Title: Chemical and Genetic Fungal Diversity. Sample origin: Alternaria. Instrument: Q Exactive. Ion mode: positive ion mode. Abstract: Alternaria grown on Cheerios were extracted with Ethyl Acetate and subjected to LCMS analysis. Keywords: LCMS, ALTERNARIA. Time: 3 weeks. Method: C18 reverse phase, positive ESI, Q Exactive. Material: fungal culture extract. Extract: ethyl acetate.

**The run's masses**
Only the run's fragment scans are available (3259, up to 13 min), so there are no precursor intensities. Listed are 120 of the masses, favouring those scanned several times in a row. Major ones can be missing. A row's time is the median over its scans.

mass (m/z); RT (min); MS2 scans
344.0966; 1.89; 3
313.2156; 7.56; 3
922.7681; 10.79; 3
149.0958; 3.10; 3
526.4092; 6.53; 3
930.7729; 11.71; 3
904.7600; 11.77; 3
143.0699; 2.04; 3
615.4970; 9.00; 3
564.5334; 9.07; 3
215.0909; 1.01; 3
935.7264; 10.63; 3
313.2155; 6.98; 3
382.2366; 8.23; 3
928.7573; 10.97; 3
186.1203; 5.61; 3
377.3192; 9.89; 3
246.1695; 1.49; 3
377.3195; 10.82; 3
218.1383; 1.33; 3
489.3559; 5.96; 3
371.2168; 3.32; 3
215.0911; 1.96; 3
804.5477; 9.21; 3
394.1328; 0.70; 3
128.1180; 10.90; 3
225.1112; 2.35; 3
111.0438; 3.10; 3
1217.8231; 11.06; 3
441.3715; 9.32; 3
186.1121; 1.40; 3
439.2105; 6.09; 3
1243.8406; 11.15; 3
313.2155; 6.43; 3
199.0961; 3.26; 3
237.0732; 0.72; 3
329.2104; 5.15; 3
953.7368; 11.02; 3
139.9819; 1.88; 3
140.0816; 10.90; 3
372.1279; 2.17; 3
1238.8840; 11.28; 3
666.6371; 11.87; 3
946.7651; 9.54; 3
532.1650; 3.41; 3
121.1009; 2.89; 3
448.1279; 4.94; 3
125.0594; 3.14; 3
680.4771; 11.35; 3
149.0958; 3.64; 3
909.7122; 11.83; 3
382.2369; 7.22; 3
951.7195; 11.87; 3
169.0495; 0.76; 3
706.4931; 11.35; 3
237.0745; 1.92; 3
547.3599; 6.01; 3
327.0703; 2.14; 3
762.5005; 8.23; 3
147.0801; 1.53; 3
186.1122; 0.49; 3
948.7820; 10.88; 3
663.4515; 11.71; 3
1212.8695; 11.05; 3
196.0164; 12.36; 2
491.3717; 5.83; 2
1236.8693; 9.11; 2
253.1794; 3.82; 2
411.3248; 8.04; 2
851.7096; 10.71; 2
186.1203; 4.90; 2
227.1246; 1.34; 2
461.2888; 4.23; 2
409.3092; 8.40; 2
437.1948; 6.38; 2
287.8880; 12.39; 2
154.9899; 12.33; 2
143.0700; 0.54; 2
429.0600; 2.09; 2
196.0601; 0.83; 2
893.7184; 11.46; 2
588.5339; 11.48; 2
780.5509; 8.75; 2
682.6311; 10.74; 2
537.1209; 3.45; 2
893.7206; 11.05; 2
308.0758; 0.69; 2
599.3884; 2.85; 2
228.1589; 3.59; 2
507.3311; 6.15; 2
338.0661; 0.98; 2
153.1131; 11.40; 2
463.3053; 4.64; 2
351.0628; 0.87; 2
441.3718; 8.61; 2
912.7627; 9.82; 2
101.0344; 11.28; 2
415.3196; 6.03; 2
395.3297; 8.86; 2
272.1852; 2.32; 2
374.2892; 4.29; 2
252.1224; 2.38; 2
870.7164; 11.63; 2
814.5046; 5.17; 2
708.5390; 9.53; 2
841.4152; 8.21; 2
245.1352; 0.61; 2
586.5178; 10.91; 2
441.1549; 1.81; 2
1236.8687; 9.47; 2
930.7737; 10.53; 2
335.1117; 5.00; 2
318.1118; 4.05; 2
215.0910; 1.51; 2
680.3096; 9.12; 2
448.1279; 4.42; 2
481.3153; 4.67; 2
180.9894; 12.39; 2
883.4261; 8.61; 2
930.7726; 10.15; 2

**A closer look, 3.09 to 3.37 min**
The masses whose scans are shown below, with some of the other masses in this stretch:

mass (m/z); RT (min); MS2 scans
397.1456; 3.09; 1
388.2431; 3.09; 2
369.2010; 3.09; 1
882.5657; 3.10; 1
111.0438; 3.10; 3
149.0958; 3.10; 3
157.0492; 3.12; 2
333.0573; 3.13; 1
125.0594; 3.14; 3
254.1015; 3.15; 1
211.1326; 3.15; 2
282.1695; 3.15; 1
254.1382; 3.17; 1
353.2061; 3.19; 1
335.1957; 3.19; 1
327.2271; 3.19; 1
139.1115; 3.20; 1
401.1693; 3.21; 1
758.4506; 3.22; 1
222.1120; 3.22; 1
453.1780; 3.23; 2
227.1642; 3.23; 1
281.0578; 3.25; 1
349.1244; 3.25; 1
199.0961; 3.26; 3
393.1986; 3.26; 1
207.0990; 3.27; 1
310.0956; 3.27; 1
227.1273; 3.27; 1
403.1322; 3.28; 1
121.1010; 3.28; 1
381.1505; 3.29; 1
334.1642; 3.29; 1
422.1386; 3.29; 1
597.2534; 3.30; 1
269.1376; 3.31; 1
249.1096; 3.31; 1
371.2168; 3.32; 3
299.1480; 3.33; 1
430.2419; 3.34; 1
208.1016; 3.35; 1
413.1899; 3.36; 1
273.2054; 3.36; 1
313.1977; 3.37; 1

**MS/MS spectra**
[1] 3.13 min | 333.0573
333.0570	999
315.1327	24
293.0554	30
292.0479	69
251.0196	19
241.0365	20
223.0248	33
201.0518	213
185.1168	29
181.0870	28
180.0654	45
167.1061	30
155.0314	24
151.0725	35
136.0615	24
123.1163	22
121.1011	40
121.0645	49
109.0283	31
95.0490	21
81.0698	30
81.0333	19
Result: Best ion formula, uncertain: C14H14NaO8+.

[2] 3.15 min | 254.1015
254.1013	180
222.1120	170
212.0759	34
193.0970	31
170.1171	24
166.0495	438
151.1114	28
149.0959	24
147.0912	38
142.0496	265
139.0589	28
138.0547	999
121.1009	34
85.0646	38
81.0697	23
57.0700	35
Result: Ion C12H16NO5+, likely [M+H]+ of C12H15NO5; structure open. Confidence 0.95.
Fragment ions:
- 254.1013: C12H16NO5+ (precursor)
- 166.0495: C8H8NO3+ (C4H8O2 lost)
- 142.0496: C6H8NO3+
- 138.0547: C7H8NO2+

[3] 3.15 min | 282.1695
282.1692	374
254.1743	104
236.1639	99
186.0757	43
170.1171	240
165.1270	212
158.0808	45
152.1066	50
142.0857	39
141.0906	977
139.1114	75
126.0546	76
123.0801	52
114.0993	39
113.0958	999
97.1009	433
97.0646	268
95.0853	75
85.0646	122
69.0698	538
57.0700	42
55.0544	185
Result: The ion is C15H24NO4+. Confidence 0.99.
Fragment ions:
- 282.1692: C15H24NO4+ (precursor)
- 254.1743: C14H24NO3+ (CO lost)
- 236.1639: C14H22NO2+ (CH2O2 lost)
- 186.0757: C8H12NO4+ (C7H12 lost)
- 170.1171: C9H16NO2+
- 165.1270: C11H17O+
- 158.0808: C7H12NO3+
- 152.1066: C9H14NO+
- 141.0906: C8H13O2+
- 139.1114: C9H15O+
- 126.0546: C6H8NO2+
- 123.0801: C8H11O+
- 113.0958: C7H13O+
- 97.1009: C7H13+
- 97.0646: C6H9O+
- 95.0853: C7H11+
- 85.0646: C5H9O+
- 69.0698: C5H9+
- 57.0700: C4H9+
- 55.0544: C4H7+

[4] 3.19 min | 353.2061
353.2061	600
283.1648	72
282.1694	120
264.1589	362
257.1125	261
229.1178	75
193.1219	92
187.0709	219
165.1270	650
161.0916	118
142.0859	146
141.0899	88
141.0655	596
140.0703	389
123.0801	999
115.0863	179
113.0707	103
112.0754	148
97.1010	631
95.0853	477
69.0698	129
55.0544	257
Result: The ion is C18H29N2O5+. Confidence 0.93.
Fragment ions:
- 353.2061: C18H29N2O5+ (precursor)
- 283.1648: C14H23N2O4+ (C4H6O lost)
- 282.1694: C15H24NO4+ (C3H5NO lost)
- 264.1589: C15H22NO3+ (C3H7NO2 lost)
- 257.1125: C11H17N2O5+ (C7H12 lost)
- 229.1178: C10H17N2O4+
- 193.1219: C12H17O2+
- 187.0709: C7H11N2O4+
- 165.1270: C11H17O+
- 161.0916: C6H13N2O3+
- 142.0859: C7H12NO2+
- 141.0899: C8H13O2+
- 141.0655: C6H9N2O2+
- 140.0703: C7H10NO2+
- 123.0801: C8H11O+
- 115.0863: C5H11N2O+
- 113.0707: C5H9N2O+
- 112.0754: C6H10NO+
- 97.1010: C7H13+
- 95.0853: C7H11+
- 69.0698: C5H9+
- 55.0544: C4H7+

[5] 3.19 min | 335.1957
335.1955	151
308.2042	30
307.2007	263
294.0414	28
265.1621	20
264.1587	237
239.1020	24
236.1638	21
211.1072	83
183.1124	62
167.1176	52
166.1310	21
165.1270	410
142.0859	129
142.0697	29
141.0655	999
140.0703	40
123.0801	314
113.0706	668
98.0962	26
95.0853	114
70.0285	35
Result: The ion is C18H27N2O4+. Confidence 0.93. Class: Carboxylic acids and derivatives.
Fragment ions:
- 335.1955: C18H27N2O4+ (precursor)
- 307.2007: C17H27N2O3+ (CO lost)
- 264.1587: C15H22NO3+ (C3H5NO lost)
- 211.1072: C10H15N2O3+
- 183.1124: C9H15N2O2+
- 167.1176: C9H15N2O+
- 165.1270: C11H17O+
- 142.0859: C7H12NO2+
- 141.0655: C6H9N2O2+
- 123.0801: C8H11O+
- 113.0706: C5H9N2O+
- 95.0853: C7H11+

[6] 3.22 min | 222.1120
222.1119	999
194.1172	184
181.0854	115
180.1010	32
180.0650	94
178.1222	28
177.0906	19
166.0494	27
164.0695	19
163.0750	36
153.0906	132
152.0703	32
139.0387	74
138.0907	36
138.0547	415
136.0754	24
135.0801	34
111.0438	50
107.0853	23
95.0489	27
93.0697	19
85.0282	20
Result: The ion is C12H16NO3+. Confidence 0.99.
Fragment ions:
- 222.1119: C12H16NO3+ (precursor)
- 194.1172: C11H16NO2+ (CO lost)
- 181.0854: C10H13O3+ (C2H3N lost)
- 180.1010: C10H14NO2+ (C2H2O lost)
- 180.0650: C9H10NO3+ (C3H6 lost)
- 178.1222: C11H16NO+ (CO2 lost)
- 177.0906: C11H13O2+ (CH3NO lost)
- 166.0494: C8H8NO3+ (C4H8 lost)
- 164.0695: C9H10NO2+ (C3H6O lost)
- 163.0750: C10H11O2+ (C2H5NO lost)
- 153.0906: C9H13O2+ (C3H3NO lost)
- 152.0703: C8H10NO2+ (C4H6O lost)
- 139.0387: C7H7O3+ (C5H9N lost)
- 138.0907: C8H12NO+ (C4H4O2 lost)
- 138.0547: C7H8NO2+ (C5H8O lost)
- 136.0754: C8H10NO+ (C4H6O2 lost)
- 135.0801: C9H11O+ (C3H5NO2 lost)
- 111.0438: C6H7O2+
- 107.0853: C8H11+
- 95.0489: C6H7O+
- 93.0697: C7H9+
- 85.0282: C4H5O2+

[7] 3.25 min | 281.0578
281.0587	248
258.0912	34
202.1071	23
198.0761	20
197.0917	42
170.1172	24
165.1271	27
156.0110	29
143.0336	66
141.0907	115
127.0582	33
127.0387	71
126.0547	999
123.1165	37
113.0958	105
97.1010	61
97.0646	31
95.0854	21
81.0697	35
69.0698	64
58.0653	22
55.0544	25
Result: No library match. Formula candidates: C12H13N2O4S+, score 0.25. Low-mass fragments fit 143.0336 C6H7O4+, 127.0387 C6H7O3+, 126.0547 C6H8NO2+, 69.0698 C5H9+.

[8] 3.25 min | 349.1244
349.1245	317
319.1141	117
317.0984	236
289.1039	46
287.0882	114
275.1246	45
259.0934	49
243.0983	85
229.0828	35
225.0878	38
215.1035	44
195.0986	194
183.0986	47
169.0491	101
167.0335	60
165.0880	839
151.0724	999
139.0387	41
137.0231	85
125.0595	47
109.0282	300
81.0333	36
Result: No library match. Formula: undetermined. Losses from the precursor: CH2O to 319.1141, CH4O to 317.0984. Low-mass fragments fit 169.0491 C8H9O4+, 109.0282 C6H5O2+.

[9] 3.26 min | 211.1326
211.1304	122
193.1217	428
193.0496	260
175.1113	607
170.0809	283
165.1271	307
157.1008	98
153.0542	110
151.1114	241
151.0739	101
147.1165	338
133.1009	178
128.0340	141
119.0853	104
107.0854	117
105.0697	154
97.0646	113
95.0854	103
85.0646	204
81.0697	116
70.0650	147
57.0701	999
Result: Level 4: C12H19O3+.
Fragment ions:
- 211.1304: C12H19O3+ (precursor)
- 193.1217: C12H17O2+ (H2O lost)
- 175.1113: C12H15O+ (2 H2O lost)
- 165.1271: C11H17O+ (CH2O2 lost)
- 157.1008: C12H13+ (3 H2O lost)
- 153.0542: C8H9O3+ (C4H10 lost)
- 151.1114: C10H15O+ (C2H4O2 lost)
- 147.1165: C11H15+ (CH2O2 + H2O lost)
- 133.1009: C10H13+ (C2H6O3 lost)
- 119.0853: C9H11+ (C3H8O3 lost)
- 107.0854: C8H11+
- 105.0697: C8H9+
- 97.0646: C6H9O+
- 95.0854: C7H11+
- 85.0646: C5H9O+
- 81.0697: C6H9+
- 57.0701: C4H9+

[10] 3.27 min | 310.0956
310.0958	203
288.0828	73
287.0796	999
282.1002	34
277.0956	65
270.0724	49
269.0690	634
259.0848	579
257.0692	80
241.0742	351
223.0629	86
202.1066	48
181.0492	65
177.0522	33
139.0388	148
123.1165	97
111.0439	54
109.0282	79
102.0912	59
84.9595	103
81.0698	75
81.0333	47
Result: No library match. Formula: undetermined. Low-mass fragments fit 139.0388 C7H7O3+, 123.1165 C9H15+, 111.0439 C6H7O2+, 109.0282 C6H5O2+, 102.0912 C5H12NO+, 81.0698 C6H9+.

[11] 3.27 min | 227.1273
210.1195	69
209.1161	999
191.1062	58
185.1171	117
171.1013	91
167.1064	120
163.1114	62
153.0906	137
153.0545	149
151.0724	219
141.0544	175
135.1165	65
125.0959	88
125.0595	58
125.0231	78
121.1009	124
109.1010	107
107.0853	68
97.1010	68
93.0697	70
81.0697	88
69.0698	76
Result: Ion C12H19O4+, likely [M+H]+ of C12H18O4; structure open. Confidence 0.98. Class: Pyrans.
Possible structures for C12H18O4 [M+H]+ (probability):
- Diapopyrone, Cc1c(O)cc(CCC(C)C(C)O)oc1=O: 22%
- Sydowiones B, CCC(C)C(O)Cc1cc(O)c(C)c(=O)o1: 6%
- other: 72%
Fragment ions:
- 209.1161: C12H17O3+ (H2O lost)
- 191.1062: C12H15O2+ (2 H2O lost)
- 185.1171: C10H17O3+ (C2H2O lost)
- 171.1013: C9H15O3+ (C3H4O lost)
- 167.1064: C10H15O2+ (C2H4O2 lost)
- 163.1114: C11H15O+ (CH2O2 + H2O lost)
- 153.0906: C9H13O2+ (C3H6O2 lost)
- 153.0545: C8H9O3+ (C4H10O lost)
- 141.0544: C7H9O3+ (C5H10O lost)
- 135.1165: C10H15+ (C2H4O4 lost)
- 125.0959: C8H13O+
- 125.0595: C7H9O2+
- 125.0231: C6H5O3+
- 109.1010: C8H13+
- 107.0853: C8H11+
- 97.1010: C7H13+
- 93.0697: C7H9+
- 81.0697: C6H9+
- 69.0698: C5H9+

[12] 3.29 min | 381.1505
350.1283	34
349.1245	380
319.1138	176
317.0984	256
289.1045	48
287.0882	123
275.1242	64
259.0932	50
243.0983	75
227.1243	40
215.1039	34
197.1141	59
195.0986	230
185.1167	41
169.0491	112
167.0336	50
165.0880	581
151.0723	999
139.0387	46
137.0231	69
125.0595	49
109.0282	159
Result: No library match. Formula candidates: C17H26NaO8+, score 0.08. Losses from the precursor: CH4O to 349.1245. Low-mass fragments fit 169.0491 C8H9O4+, 109.0282 C6H5O2+.

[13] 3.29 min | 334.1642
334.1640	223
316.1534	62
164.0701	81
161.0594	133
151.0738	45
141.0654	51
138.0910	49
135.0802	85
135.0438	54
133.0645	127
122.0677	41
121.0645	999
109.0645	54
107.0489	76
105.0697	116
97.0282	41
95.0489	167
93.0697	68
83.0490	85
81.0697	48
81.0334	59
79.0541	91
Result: The ion is C18H24NO5+. Confidence 1.00.
Fragment ions:
- 334.1640: C18H24NO5+ (precursor)
- 316.1534: C18H22NO4+ (H2O lost)
- 164.0701: C9H10NO2+
- 161.0594: C10H9O2+
- 138.0910: C8H12NO+
- 135.0802: C9H11O+
- 135.0438: C8H7O2+
- 133.0645: C9H9O+
- 121.0645: C8H9O+
- 109.0645: C7H9O+
- 107.0489: C7H7O+
- 105.0697: C8H9+
- 97.0282: C5H5O2+
- 95.0489: C6H7O+
- 93.0697: C7H9+
- 83.0490: C5H7O+
- 81.0697: C6H9+
- 81.0334: C5H5O+
- 79.0541: C6H7+

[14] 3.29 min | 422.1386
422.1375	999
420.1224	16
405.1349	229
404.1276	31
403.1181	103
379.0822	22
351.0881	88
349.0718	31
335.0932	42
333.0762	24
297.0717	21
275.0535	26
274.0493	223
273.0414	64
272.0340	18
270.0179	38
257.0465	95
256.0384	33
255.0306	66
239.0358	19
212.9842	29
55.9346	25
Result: Likely iron adduct ion: FeC17H33NO5Cl+. Confidence 0.76.

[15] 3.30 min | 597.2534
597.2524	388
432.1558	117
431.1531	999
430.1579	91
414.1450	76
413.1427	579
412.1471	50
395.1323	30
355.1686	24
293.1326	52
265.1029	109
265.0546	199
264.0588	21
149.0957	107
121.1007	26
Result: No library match. Formula: undetermined. Low-mass fragments fit 149.0957 C10H13O+.

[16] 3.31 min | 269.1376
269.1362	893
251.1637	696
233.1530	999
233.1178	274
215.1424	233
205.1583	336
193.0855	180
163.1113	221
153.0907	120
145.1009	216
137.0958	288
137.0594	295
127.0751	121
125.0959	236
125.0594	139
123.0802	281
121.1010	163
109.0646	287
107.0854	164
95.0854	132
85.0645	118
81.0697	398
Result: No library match. Formula: undetermined. Losses from the precursor: 2 H2O to 233.1178, C5H8O4 to 137.0958, C6H10O4 to 123.0802, C6H10O5 to 107.0854. Low-mass fragments fit 163.1113 C11H15O+, 153.0907 C9H13O2+, 145.1009 C11H13+, 137.0958 C9H13O+, 137.0594 C8H9O2+, 127.0751 C7H11O2+, 125.0959 C8H13O+, 125.0594 C7H9O2+, 123.0802 C8H11O+, 109.0646 C7H9O+, 107.0854 C8H11+, 95.0854 C7H11+, 85.0645 C5H9O+, 81.0697 C6H9+.

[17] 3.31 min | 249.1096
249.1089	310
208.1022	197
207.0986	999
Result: Elutes with scan 11, and together they fit one molecule, C12H18O4, as [M+H]+ there and [M+Na]+ here. The ion is then C12H18NaO4+.
Fragment ions:
- 249.1089: C12H18NaO4+ (precursor)
- 207.0986: C10H16NaO3+ (C2H2O lost)

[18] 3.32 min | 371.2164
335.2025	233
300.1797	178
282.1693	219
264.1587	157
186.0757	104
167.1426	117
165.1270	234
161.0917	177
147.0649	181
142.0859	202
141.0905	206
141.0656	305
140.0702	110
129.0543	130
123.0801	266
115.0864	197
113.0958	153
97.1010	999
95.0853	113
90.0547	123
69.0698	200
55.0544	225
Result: Best ion formula, uncertain: C18H31N2O6+. Another ion of the same compound would help confirm this. Confidence 0.60.
Fragment ions:
- 300.1797: C15H26NO5+ (C3H5NO lost)
- 282.1693: C15H24NO4+ (C3H7NO2 lost)
- 264.1587: C15H22NO3+
- 186.0757: C8H12NO4+
- 167.1426: C11H19O+
- 165.1270: C11H17O+
- 161.0917: C6H13N2O3+
- 147.0649: C6H11O4+
- 142.0859: C7H12NO2+
- 141.0905: C8H13O2+
- 141.0656: C6H9N2O2+
- 140.0702: C7H10NO2+
- 129.0543: C6H9O3+
- 123.0801: C8H11O+
- 115.0864: C5H11N2O+
- 113.0958: C7H13O+
- 97.1010: C7H13+
- 95.0853: C7H11+
- 90.0547: C3H8NO2+
- 69.0698: C5H9+
- 55.0544: C4H7+

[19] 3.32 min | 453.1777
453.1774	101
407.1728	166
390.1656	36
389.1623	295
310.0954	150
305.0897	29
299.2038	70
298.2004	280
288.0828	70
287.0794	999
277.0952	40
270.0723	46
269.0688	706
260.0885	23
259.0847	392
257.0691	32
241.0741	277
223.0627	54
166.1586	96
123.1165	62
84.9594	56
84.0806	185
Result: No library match. Formula: undetermined. Losses from the precursor: CH2O2 to 407.1728, CH2O2 + H2O to 389.1623. Low-mass fragments fit 166.1586 C11H20N+, 123.1165 C9H15+, 84.0806 C5H10N+. Possible markers: 84.0806 (lysine or pipecolate immonium).

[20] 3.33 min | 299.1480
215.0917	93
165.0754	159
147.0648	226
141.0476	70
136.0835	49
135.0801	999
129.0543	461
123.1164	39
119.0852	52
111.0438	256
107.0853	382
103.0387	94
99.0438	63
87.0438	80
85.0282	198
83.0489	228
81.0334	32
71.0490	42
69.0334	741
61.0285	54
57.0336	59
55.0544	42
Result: Ion C15H23O6+, likely [M+H]+ of C15H22O6; structure open. Confidence 0.98.
Possible structures for C15H22O6 [M+H]+ (probability):
- Cc1ccc(C2OCC(O)C(C(O)C(O)CO)O2)cc1C: 14%
- Cc1ccc(C2OC(CO)C(O)C(C(O)CO)O2)cc1C: 11%
- Cc1ccc(C2OCC(O)C(C(O)C(O)CO)O2)c(C)c1: 5%
- other: 70%
Fragment ions:
- 215.0917: C10H15O5+ (C5H8O lost)
- 165.0754: C6H13O5+
- 147.0648: C6H11O4+
- 135.0801: C9H11O+
- 129.0543: C6H9O3+
- 119.0852: C9H11+
- 111.0438: C6H7O2+
- 107.0853: C8H11+
- 103.0387: C4H7O3+
- 99.0438: C5H7O2+
- 87.0438: C4H7O2+
- 85.0282: C4H5O2+
- 83.0489: C5H7O+
- 71.0490: C4H7O+
- 69.0334: C4H5O+
- 61.0285: C2H5O2+
- 57.0336: C3H5O+
- 55.0544: C4H7+

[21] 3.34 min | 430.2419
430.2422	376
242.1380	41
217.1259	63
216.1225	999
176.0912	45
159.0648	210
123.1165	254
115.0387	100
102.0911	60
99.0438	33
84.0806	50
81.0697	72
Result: [M+H]+ of C21H35NO8, probably COC(=O)CCC(=O)OCCN1C(C)(C)CC(OC(=O)CCC(=O)OC)CC1(C)C. Confidence 0.78. Class: Carboxylic acids and derivatives.
Possible structures for C21H35NO8 [M+H]+ (probability):
- COC(=O)CCC(=O)OCCN1C(C)(C)CC(OC(=O)CCC(=O)OC)CC1(C)C: 78%
- other: 22%
Fragment ions:
- 430.2422: C21H36NO8+ (precursor)
- 242.1380: C12H20NO4+
- 216.1225: C10H18NO4+
- 176.0912: C7H14NO4+
- 159.0648: C7H11O4+ (*CCOC(=O)CCC(=O)OC)
- 123.1165: C9H15+
- 115.0387: C5H7O3+ (*C(=O)CCC(=O)OC)
- 102.0911: C5H12NO+
- 84.0806: C5H10N+ tetrahydropyridinium (piperidine type)
- 81.0697: C6H9+

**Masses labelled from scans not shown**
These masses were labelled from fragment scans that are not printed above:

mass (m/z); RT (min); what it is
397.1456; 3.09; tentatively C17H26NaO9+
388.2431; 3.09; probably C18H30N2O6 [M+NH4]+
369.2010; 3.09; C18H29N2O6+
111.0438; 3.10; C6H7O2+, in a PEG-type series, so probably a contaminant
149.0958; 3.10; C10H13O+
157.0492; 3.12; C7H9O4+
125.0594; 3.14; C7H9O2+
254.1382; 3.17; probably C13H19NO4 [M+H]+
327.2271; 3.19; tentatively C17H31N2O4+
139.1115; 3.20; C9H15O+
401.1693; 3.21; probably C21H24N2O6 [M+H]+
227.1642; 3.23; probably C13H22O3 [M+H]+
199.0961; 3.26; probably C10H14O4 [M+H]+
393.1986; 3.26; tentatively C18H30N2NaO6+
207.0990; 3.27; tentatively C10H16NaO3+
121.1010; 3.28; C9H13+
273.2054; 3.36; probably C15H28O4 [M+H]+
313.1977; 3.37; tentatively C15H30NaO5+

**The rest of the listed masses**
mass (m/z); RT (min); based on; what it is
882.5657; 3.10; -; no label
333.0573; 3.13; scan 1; tentatively C14H14NaO8+
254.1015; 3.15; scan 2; probably C12H15NO5 [M+H]+
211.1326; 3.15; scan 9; C12H19O3+
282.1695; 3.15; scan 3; C15H24NO4+
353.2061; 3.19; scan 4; C18H29N2O5+
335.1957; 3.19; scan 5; C18H27N2O4+
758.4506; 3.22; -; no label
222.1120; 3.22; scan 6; C12H16NO3+
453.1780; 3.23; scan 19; no label
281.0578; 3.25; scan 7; no label
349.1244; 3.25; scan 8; no label
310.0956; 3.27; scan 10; no label
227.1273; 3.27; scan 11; probably C12H18O4 [M+H]+
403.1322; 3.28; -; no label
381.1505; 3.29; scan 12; no label
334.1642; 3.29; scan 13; C18H24NO5+
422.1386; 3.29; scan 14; probably an iron adduct ion
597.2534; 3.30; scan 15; no label
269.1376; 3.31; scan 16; no label
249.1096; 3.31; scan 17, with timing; probably [M+Na]+ of the molecule that gives 227.1273 (C12H18O4)
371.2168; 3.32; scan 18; tentatively C18H31N2O6+
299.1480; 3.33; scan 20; probably C15H22O6 [M+H]+
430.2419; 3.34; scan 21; likely COC(=O)CCC(=O)OCCN1C(C)(C)CC(OC(=O)CCC(=O)OC)CC1(C)C, C21H35NO8 [M+H]+, usually a lab contaminant
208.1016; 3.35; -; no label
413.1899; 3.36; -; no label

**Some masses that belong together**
- At 3.27 min, 2 masses probably come from one molecule, C12H18O4: 227.1273 [M+H]+ and 249.1096 [M+Na]+.